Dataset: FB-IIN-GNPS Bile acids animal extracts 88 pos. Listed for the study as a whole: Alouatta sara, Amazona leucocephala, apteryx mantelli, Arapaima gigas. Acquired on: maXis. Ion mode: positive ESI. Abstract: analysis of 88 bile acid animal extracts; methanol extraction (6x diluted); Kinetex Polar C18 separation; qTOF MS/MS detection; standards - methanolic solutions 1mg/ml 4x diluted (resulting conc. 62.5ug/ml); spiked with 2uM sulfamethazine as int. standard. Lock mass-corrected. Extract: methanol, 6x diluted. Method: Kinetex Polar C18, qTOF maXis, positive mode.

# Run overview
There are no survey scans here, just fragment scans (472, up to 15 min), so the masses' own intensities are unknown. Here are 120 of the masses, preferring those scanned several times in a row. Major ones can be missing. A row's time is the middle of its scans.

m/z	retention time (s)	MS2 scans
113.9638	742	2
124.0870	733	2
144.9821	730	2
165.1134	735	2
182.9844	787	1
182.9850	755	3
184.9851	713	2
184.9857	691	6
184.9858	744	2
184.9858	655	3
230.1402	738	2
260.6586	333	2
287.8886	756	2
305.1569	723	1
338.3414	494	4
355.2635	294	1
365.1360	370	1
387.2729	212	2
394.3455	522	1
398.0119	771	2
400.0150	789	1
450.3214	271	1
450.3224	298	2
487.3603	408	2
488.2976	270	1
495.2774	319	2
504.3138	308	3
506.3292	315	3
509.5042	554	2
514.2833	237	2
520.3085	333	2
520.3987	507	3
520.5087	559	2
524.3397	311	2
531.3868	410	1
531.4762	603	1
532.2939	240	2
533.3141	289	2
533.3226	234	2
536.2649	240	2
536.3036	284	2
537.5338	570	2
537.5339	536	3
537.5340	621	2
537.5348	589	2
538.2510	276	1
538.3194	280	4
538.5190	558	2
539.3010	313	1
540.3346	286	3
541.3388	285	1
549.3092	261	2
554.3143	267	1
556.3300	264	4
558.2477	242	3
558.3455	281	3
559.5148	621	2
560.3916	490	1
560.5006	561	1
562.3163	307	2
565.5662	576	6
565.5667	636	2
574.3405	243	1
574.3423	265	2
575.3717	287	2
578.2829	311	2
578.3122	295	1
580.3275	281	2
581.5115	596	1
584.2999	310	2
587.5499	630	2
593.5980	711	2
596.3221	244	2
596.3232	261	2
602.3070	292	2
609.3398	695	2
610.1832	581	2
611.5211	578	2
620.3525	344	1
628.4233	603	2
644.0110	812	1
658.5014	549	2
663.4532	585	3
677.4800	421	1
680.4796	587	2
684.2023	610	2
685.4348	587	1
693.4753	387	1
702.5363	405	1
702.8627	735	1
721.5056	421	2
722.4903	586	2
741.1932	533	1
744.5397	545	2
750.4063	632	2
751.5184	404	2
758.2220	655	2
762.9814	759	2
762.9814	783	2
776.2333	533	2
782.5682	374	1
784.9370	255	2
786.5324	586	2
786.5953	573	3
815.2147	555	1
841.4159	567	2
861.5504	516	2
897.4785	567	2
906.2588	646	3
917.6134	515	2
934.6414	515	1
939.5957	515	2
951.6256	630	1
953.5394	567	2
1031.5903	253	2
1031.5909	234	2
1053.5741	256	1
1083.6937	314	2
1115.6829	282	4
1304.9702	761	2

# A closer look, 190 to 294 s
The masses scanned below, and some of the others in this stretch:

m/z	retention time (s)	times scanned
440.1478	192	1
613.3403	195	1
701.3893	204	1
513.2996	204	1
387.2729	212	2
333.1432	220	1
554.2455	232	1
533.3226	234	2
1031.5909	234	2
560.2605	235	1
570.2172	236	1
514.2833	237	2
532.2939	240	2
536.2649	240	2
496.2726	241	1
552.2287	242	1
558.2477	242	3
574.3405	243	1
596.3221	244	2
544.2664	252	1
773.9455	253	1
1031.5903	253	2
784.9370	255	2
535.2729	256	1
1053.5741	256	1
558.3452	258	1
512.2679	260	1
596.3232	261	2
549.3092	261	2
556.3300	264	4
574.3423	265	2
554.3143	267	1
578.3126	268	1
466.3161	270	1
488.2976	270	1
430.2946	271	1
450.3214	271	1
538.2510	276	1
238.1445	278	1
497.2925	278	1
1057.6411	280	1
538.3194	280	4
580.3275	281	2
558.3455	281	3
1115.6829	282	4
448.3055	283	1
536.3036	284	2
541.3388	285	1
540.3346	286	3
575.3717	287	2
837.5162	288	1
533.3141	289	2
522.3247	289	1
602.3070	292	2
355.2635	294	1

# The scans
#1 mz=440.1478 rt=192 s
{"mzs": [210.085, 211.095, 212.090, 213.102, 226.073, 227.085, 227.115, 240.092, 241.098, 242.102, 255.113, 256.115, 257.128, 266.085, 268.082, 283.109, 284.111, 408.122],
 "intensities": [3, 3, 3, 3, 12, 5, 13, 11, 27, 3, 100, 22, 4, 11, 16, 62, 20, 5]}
Candidate ion formulas, none certain: C19H26N3O7S+ 0.23.

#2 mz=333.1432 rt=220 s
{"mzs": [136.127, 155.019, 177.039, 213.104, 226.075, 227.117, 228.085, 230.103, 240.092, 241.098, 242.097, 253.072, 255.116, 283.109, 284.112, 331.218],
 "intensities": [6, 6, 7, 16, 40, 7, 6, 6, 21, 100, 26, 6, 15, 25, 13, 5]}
Ion formula probably C17H21N2O5+. This scan alone may not settle the call.

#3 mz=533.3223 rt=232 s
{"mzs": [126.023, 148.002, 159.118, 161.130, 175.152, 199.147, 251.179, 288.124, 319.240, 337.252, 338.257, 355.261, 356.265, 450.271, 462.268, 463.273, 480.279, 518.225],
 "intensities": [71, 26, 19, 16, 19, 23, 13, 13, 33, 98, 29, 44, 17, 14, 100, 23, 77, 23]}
Ion formula probably C29H45N2O7+.

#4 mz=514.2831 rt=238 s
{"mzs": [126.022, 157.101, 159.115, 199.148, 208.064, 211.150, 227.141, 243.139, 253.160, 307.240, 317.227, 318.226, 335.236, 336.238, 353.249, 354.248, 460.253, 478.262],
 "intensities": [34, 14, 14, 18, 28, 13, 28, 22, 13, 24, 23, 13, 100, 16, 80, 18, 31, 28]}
Tentatively 7-oxo-taurodeoxycholate, CC(CCC(=O)NCCS(=O)(=O)O)C1CCC2C3C(=O)CC4CC(O)CCC4(C)C3CC(O)C12C (C26H43NO7S, [M+H]+). Class: Steroids and steroid derivatives.
Structure candidates for C26H43NO7S [M+H]+, most likely first: 7-oxo-taurodeoxycholate, CC(CCC(=O)NCCS(=O)(=O)O)C1CCC2C3C(=O)CC4CC(O)CCC4(C)C3CC(O)C12C 0.69; not listed 0.31
Peak assignments: 478.262 = C26H40NO5S+ loss of 2 H2O; 460.253 = C26H38NO4S+ loss of 3 H2O; 354.248 = C16H36NO7+ loss of C10H8S; 335.236 = C24H31O+; 317.227 = C24H29+; 208.064 = C7H14NO4S+; 199.148 = C15H19+; 157.101 = C12H13+; 126.022 = C2H8NO3S+

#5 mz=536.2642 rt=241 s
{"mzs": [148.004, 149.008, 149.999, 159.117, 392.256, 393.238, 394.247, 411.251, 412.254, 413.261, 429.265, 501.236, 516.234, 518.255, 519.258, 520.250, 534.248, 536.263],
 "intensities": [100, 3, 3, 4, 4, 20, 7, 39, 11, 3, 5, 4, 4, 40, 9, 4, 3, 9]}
Comes out with scan 4, and the two masses fit one molecule, C26H43NO7S, as [M+H]+ there and [M+Na]+ here. Without that clue: Tentatively CC(CCC(=O)NCCS(=O)(=O)O)C1CCC2C3C(O)CC4CC(O)CCC4(C)C3CC(=O)C12C or a related isomer (C26H43NO7S, [M+Na]+). Class: Steroids and steroid derivatives.
Peak assignments: 536.263 = C26H43NNaO7S+ (precursor); 518.255 = C26H41NNaO6S+ loss of H2O; 411.251 = C24H36NaO4+ loss of C2H7NO3S

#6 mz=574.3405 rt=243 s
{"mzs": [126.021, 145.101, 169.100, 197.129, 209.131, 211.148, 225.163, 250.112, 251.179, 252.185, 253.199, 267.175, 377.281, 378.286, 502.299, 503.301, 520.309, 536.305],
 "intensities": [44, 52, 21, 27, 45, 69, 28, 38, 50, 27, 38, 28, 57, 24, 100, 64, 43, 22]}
Likely formula C29H51NO8S ([M+H]+, ion C29H52NO8S+). Class: Steroids and steroid derivatives.
Peak assignments: 520.309 = C29H46NO5S+ loss of 3 H2O; 502.299 = C29H44NO4S+; 267.175 = C19H23O+; 253.199 = C16H29S+; 251.179 = C19H23+; 225.163 = C17H21+; 211.148 = C16H19+; 169.100 = C13H13+; 145.101 = C11H13+; 126.021 = C2H8NO3S+

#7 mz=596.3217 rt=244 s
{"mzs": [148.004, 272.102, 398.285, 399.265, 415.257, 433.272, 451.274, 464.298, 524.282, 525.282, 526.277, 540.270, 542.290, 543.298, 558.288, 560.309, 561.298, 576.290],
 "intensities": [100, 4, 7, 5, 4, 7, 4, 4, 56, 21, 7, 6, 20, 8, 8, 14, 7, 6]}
Elutes with scan 6, and the two masses fit one molecule, C29H51NO8S, as [M+H]+ there and [M+Na]+ here. The ion is then C29H51NNaO8S+.
Peak assignments: 464.298 = C24H43NNaO6+ loss of C5H8O2S; 451.274 = C22H43O7S+ loss of C7H8NNaO; 398.285 = C24H41NNaS+ loss of C5H10O8; 148.004 = C2H7NNaO3S+

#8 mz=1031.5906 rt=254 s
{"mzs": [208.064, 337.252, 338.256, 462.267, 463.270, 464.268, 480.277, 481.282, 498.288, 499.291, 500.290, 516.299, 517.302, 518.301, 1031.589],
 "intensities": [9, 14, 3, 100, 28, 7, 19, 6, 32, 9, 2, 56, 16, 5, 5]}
The ion is C52H91N2O14S2+. Class: Steroids and steroid derivatives.
Peak assignments: 1031.589 = C52H91N2O14S2+ (precursor); 516.299 = C26H46NO7S+; 498.288 = C26H44NO6S+; 462.267 = C26H40NO4S+; 208.064 = C7H14NO4S+

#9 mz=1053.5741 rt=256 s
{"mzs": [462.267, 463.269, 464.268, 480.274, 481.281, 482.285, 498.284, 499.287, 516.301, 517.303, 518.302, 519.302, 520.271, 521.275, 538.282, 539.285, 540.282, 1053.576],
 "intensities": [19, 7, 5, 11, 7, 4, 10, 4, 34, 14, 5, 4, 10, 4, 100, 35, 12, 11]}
The ion is C52H90N2NaO14S2+. Much of the strong signal is not assigned to this ion.

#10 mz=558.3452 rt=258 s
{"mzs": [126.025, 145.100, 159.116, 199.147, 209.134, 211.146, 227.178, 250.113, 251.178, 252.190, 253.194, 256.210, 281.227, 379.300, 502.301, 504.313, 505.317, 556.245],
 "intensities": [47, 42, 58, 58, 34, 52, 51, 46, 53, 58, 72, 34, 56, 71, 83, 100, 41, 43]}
Ion formula probably C29H52NO7S+.

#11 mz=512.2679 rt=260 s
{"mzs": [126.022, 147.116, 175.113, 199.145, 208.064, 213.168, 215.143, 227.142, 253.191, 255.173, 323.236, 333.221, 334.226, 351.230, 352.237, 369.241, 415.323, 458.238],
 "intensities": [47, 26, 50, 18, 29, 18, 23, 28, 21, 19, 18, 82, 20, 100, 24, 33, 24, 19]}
Likely formula C26H41NO7S ([M+H]+, ion C26H42NO7S+).

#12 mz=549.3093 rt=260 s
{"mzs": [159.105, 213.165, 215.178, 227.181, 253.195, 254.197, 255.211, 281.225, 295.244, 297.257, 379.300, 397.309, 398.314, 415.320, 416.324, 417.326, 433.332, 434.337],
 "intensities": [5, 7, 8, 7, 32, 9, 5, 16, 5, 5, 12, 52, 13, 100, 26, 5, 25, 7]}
The ion is C27H49O9S+. This scan alone may not settle the call.

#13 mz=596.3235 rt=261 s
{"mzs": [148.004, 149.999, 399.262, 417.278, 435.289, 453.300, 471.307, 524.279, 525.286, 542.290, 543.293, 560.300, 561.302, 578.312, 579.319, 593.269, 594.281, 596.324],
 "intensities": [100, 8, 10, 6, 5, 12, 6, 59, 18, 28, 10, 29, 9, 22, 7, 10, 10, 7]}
Level 3: C29H51NO8S | [M+Na]+ | CC(CCC(O)C(C)C(=O)NCCS(=O)(=O)O)C1CCC2C3C(O)CC4CC(O)CCC4(C)C3CC(O)C12C or isomer.
Peak assignments: 596.324 = C29H51NNaO8S+ (precursor); 578.312 = C29H49NNaO7S+ loss of H2O; 525.286 = C26H46NaO7S+ loss of C3H5NO; 149.999 = C5H5NNaOS+

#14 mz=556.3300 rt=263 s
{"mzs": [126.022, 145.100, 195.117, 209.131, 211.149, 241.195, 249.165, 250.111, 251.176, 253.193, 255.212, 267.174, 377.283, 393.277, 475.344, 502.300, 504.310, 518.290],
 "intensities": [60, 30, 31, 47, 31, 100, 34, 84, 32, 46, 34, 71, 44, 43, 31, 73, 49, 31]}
The ion is C29H50NO7S+.
Peak assignments: 502.300 = C29H44NO4S+ loss of 3 H2O; 377.283 = C27H37O+; 267.174 = C19H23O+; 250.111 = C10H20NO4S+; 241.195 = C18H25+; 211.149 = C16H19+; 195.117 = C15H15+; 145.100 = C11H13+; 126.022 = C2H8NO3S+

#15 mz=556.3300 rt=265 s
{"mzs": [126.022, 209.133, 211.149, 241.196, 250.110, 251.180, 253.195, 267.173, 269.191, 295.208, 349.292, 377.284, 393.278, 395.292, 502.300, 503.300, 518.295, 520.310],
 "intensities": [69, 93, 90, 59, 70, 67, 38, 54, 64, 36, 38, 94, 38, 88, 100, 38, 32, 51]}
The ion is C29H50NO7S+. Class: Steroids and steroid derivatives.
Structure candidates for C29H49NO7S [M+H]+, most likely first: CC(CCCC(C)C1CCC2C3C(O)CC4CC(=O)CCC4(C)C3CC(O)C12C)C(=O)NCCS(=O)(=O)O (in silico) 0.10; not listed 0.90
Peak assignments: 520.310 = C29H46NO5S+ loss of 2 H2O; 502.300 = C29H44NO4S+ loss of 3 H2O; 393.278 = C27H37O2+; 377.284 = C27H37O+; 349.292 = C23H41S+; 295.208 = C18H31OS+; 269.191 = C19H25O+; 253.195 = C19H25+; 251.180 = C19H23+; 250.110 = C10H20NO4S+; 241.196 = C18H25+; 211.149 = C16H19+; 209.133 = C16H17+; 126.022 = C2H8NO3S+

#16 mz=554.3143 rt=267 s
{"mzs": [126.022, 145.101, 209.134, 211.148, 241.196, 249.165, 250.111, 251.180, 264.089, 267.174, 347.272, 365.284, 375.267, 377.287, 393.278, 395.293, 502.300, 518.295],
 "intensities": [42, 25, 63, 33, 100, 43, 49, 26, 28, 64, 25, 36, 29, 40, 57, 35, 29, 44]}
Likely formula C29H47NO7S ([M+H]+, ion C29H48NO7S+). This scan alone may not settle the call.
Structure candidates for C29H47NO7S [M+H]+, most likely first: CC(CCCC(C)C1CCC2C3C(O)CC4=CC(=O)CCC4(C)C3CC(O)C12C)C(=O)NCCS(=O)(=O)O (in silico) 0.14; not listed 0.86
Peak assignments: 518.295 = C29H44NO5S+ loss of 2 H2O; 393.278 = C27H37O2+; 377.287 = C24H41OS+ loss of C5H7NO6; 365.284 = C26H37O+; 347.272 = C26H35+; 267.174 = C19H23O+; 251.180 = C19H23+; 250.111 = C10H20NO4S+; 249.165 = C19H21+; 241.196 = C18H25+; 211.148 = C16H19+; 145.101 = C11H13+; 126.022 = C2H8NO3S+

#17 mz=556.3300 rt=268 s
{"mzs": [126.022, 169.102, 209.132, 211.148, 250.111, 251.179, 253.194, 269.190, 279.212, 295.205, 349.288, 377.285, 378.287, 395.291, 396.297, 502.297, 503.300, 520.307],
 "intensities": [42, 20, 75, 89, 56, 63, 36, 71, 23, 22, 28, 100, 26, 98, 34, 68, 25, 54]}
The ion is C29H50NO7S+.
Structure candidates for C29H49NO7S [M+H]+, most likely first: CC(CCCC(C)C1CCC2C3C(O)CC4CC(=O)CCC4(C)C3CC(O)C12C)C(=O)NCCS(=O)(=O)O (in silico) 0.10; not listed 0.90
Peak assignments: 520.307 = C29H46NO5S+ loss of 2 H2O; 502.297 = C29H44NO4S+ loss of 3 H2O; 377.285 = C27H37O+; 349.288 = C26H37+; 269.190 = C19H25O+; 251.179 = C19H23+; 250.111 = C10H20NO4S+; 211.148 = C16H19+; 209.132 = C16H17+; 169.102 = C13H13+; 126.022 = C2H8NO3S+

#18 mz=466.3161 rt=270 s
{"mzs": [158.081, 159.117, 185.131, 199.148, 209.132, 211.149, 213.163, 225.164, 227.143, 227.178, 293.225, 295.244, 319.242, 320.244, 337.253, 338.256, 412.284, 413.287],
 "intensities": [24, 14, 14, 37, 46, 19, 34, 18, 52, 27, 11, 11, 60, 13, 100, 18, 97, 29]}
glycocholic acid, C26H43NO6, [M+H]+, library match (level 2). SMILES CC(CCC(=O)NCC(=O)O)C1CCC2C3C(O)CC4CC(O)CCC4(C)C3CC(O)C12C.
Peak assignments: 412.284 = C26H38NO3+ loss of 3 H2O; 337.253 = C24H33O+; 319.242 = C24H31+; 227.143 = C16H19O+; 225.164 = C17H21+; 213.163 = C16H21+; 211.149 = C16H19+; 209.132 = C16H17+; 199.148 = C15H19+; 159.117 = C12H15+; 158.081 = C7H12NO3+

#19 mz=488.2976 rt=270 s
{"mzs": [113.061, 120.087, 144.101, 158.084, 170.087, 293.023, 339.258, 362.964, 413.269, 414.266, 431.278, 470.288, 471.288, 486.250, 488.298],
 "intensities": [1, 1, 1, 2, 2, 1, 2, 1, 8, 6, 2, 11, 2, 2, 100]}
Appears at about the same time as scan 18, and the two masses fit one molecule, C26H43NO6, as [M+H]+ there and [M+Na]+ here. Tentatively glycocholic acid, CC(CCC(=O)NCC(=O)O)C1CCC2C3C(O)CC4CC(O)CCC4(C)C3CC(O)C12C or a related isomer (C26H43NO6, [M+Na]+). Class: Steroids and steroid derivatives. This scan alone may not settle the call.
Peak assignments: 488.298 = C26H43NNaO6+ (precursor); 470.288 = C26H41NNaO5+ loss of H2O; 413.269 = C26H37O4+; 144.101 = C7H14NO2+

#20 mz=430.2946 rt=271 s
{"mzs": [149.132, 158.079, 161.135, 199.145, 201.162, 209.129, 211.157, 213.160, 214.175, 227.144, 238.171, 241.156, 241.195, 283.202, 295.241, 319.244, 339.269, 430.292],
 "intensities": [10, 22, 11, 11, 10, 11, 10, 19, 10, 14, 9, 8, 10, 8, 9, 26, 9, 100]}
Appears at about the same time as scan 18, and the two masses fit one molecule, C26H43NO6, as [M+H]+ there and [M+H-2H2O]+ here. Without that clue: Unassigned.

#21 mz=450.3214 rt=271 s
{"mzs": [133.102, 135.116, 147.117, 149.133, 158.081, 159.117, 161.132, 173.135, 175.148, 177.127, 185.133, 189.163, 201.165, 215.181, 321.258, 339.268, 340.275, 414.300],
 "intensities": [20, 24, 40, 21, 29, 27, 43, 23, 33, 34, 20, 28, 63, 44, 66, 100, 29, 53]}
Likely Glycoursodeoxycholic acid, CC(CCC(=O)NCC(=O)O)C1CCC2C3C(O)CC4CC(O)CCC4(C)C3CCC12C (C26H43NO5, [M+H]+). Class: Steroids and steroid derivatives.
Structure candidates for C26H43NO5 [M+H]+, most likely first: Glycoursodeoxycholic acid, CC(CCC(=O)NCC(=O)O)C1CCC2C3C(O)CC4CC(O)CCC4(C)C3CCC12C 0.82; glycodeoxycholic acid, CC(CCC(=O)NCC(=O)O)C1CCC2C3CCC4CC(O)CCC4(C)C3CC(O)C12C 0.03; not listed 0.15
Peak assignments: 414.300 = C26H40NO3+ loss of 2 H2O; 339.268 = C24H35O+; 321.258 = C24H33+; 201.165 = C15H21+; 189.163 = C14H21+; 185.133 = C14H17+; 177.127 = C12H17O+; 175.148 = C13H19+; 161.132 = C12H17+; 159.117 = C12H15+; 158.081 = C7H12NO3+; 149.133 = C11H17+; 147.117 = C11H15+

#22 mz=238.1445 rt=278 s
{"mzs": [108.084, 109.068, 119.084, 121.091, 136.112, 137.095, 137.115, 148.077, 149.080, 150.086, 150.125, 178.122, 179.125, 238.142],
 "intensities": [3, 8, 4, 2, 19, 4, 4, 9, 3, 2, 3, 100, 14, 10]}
Likely formula C13H19NO3 ([M+H]+, ion C13H20NO3+). This scan alone may not settle the call.
Peak assignments: 238.142 = C13H20NO3+ (precursor); 178.122 = C11H16NO+ loss of C2H4O2; 136.112 = C9H14N+ loss of C4H6O3

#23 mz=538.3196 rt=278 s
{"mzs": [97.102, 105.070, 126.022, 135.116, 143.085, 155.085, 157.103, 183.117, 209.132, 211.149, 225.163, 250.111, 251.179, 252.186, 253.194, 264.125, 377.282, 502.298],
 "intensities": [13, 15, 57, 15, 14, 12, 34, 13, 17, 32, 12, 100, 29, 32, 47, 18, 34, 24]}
The ion is C29H48NO6S+. Class: Steroids and steroid derivatives.
Peak assignments: 502.298 = C29H44NO4S+ loss of 2 H2O; 264.125 = C11H22NO4S+; 253.194 = C19H25+; 251.179 = C19H23+; 250.111 = C10H20NO4S+; 225.163 = C17H21+; 209.132 = C16H17+; 183.117 = C14H15+; 155.085 = C12H11+; 143.085 = C11H11+; 126.022 = C2H8NO3S+; 105.070 = C8H9+; 97.102 = C7H13+

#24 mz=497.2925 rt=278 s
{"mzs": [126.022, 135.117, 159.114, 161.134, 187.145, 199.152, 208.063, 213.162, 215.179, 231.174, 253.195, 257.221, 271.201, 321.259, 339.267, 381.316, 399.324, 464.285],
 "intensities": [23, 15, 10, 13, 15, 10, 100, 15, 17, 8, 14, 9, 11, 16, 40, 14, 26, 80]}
The ion is C27H45O6S+. This scan alone may not settle the call. Much of the strong signal is not assigned to this ion.

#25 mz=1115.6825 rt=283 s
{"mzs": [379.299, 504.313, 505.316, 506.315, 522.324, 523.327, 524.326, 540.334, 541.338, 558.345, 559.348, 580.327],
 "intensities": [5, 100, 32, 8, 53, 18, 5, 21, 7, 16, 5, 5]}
The ion is C58H103N2O14S2+.

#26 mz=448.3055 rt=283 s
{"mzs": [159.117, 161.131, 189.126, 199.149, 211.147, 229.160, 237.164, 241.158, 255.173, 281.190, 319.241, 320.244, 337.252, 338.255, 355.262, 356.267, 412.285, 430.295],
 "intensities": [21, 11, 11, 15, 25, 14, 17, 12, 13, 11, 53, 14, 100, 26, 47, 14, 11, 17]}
Tentatively 7-oxo-glycolithocholate, CC(CCC(=O)NCC(=O)O)C1CCC2C3C(=O)CC4CC(O)CCC4(C)C3CCC12C (C26H41NO5, [M+H]+). Class: Steroids and steroid derivatives.
Structure candidates for C26H41NO5 [M+H]+, most likely first: 7-oxo-glycolithocholate, CC(CCC(=O)NCC(=O)O)C1CCC2C3C(=O)CC4CC(O)CCC4(C)C3CCC12C 0.70; not listed 0.30
Peak assignments: 430.295 = C26H40NO4+ loss of H2O; 412.285 = C26H38NO3+ loss of 2 H2O; 337.252 = C24H33O+; 319.241 = C24H31+; 241.158 = C17H21O+; 237.164 = C18H21+; 159.117 = C12H15+

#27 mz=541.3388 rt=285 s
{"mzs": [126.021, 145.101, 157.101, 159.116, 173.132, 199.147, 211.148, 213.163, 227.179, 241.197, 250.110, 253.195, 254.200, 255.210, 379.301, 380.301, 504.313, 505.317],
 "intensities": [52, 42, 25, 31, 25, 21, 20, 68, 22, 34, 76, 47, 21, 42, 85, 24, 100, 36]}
Likely formula C29H51NO7S ([M+H-H2O]+, ion C29H50NO6S+). Class: Steroids and steroid derivatives. What was isolated is the M+1 isotope of that ion.

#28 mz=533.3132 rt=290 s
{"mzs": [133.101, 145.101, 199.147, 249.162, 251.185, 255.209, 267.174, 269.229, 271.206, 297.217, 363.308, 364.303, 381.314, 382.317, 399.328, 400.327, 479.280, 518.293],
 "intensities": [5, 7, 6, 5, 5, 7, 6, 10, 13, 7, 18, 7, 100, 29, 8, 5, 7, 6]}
The ion is C27H49O8S+. Much of the strong signal is not assigned to this ion.

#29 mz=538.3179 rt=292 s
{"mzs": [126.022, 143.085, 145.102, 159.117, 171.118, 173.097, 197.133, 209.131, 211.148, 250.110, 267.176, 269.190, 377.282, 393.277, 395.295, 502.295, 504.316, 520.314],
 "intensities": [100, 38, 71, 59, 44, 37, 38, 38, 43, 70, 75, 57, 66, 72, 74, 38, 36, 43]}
Fragments with one fitting formula: 159.117 C12H15+, 145.102 C11H13+, 143.085 C11H11+.

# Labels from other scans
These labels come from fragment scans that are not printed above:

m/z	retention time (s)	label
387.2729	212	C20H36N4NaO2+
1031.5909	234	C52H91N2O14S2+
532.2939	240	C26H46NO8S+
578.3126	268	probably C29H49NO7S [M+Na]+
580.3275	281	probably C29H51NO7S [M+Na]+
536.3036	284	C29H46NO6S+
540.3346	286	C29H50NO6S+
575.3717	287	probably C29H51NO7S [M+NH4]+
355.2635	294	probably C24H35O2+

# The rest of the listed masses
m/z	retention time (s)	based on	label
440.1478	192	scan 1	unknown
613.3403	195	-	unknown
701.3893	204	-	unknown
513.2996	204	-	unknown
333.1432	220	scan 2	tentatively C17H21N2O5+
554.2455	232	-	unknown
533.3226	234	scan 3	tentatively C29H45N2O7+
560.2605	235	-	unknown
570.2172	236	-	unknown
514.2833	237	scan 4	tentatively 7-oxo-taurodeoxycholate, C26H43NO7S [M+H]+
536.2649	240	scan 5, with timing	tentatively CC(CCC(=O)NCCS(=O)(=O)O)C1CCC2C3C(O)CC4CC(O)CCC4(C)C3CC(=O)C12C or an isomer, C26H43NO7S [M+Na]+, though it may just be [M+Na]+ of the molecule that gives 514.2833 (tentatively 7-oxo-taurodeoxycholate)
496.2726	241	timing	probably [M+H-H2O]+ of the molecule that gives 514.2833 (tentatively 7-oxo-taurodeoxycholate)
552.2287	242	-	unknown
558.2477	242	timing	probably [M+2Na-H]+ of the molecule that gives 514.2833 (tentatively 7-oxo-taurodeoxycholate)
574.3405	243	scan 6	probably C29H51NO8S [M+H]+
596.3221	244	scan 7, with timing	probably [M+Na]+ of the molecule that gives 574.3405 (C29H51NO8S)
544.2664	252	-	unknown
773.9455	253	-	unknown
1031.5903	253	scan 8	C52H91N2O14S2+
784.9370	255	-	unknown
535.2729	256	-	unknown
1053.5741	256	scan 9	probably C52H90N2NaO14S2+ (the spectrum may be mixed)
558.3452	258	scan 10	tentatively C29H52NO7S+
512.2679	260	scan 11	probably C26H41NO7S [M+H]+
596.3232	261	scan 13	tentatively CC(CCC(O)C(C)C(=O)NCCS(=O)(=O)O)C1CCC2C3C(O)CC4CC(O)CCC4(C)C3CC(O)C12C or an isomer, C29H51NO8S [M+Na]+
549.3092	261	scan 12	probably C27H49O9S+
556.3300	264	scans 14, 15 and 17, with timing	probably [M+H]+ of the molecule that gives 578.3126 (C29H49NO7S)
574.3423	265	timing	probably [M+H]+ of the molecule that gives 596.3232 (C29H51NO8S)
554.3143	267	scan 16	probably C29H47NO7S [M+H]+
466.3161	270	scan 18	putatively glycocholic acid, C26H43NO6 [M+H]+
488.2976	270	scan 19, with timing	probably [M+Na]+ of the molecule that gives 466.3161 (putatively glycocholic acid)
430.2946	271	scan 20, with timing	probably [M+H-2H2O]+ of the molecule that gives 466.3161 (putatively glycocholic acid)
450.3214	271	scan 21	likely Glycoursodeoxycholic acid, C26H43NO5 [M+H]+
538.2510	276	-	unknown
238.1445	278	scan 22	probably C13H19NO3 [M+H]+
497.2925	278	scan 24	probably C27H45O6S+ (the spectrum may be mixed)
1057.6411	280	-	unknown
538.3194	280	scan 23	C29H48NO6S+
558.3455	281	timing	probably [M+H]+ of the molecule that gives 580.3275 (C29H51NO7S)
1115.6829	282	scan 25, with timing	probably [2M+H]+ of the molecule that gives 575.3717 (C29H51NO7S)
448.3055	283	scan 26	tentatively 7-oxo-glycolithocholate, C26H41NO5 [M+H]+
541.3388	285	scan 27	perhaps an isotope peak of C29H50NO6S+
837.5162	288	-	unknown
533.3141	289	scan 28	probably C27H49O8S+ (the spectrum may be mixed)
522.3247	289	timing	probably [M+H-2H2O]+ of the molecule that gives 575.3717 (C29H51NO7S)
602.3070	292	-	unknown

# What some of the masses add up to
- At 237 s, 3 masses probably come from one molecule, tentatively 7-oxo-taurodeoxycholate (C26H43NO7S): 514.2833 [M+H]+, 496.2726 [M+H-H2O]+ and 558.2477 [M+2Na-H]+.
- At 243 s, 2 masses probably come from one molecule, C29H51NO8S: 574.3405 [M+H]+ and 596.3221 [M+Na]+.
- At 261 s, 2 masses probably come from one molecule, tentatively CC(CCC(O)C(C)C(=O)NCCS(=O)(=O)O)C1CCC2C3C(O)CC4CC(O)CCC4(C)C3CC(O)C12C or an isomer (C29H51NO8S): 596.3232 [M+Na]+ and 574.3423 [M+H]+.
- At 268 s, 2 masses probably come from one molecule, C29H49NO7S: 578.3126 [M+Na]+ and 556.3300 [M+H]+.
- At 270 s, 3 masses probably come from one molecule, putatively glycocholic acid (C26H43NO6): 466.3161 [M+H]+, 488.2976 [M+Na]+ and 430.2946 [M+H-2H2O]+.
- At 281 s, 2 masses probably come from one molecule, C29H51NO7S: 580.3275 [M+Na]+ and 558.3455 [M+H]+.
- At 287 s, 3 masses probably come from one molecule, C29H51NO7S: 575.3717 [M+NH4]+, 522.3247 [M+H-2H2O]+ and 1115.6829 [2M+H]+.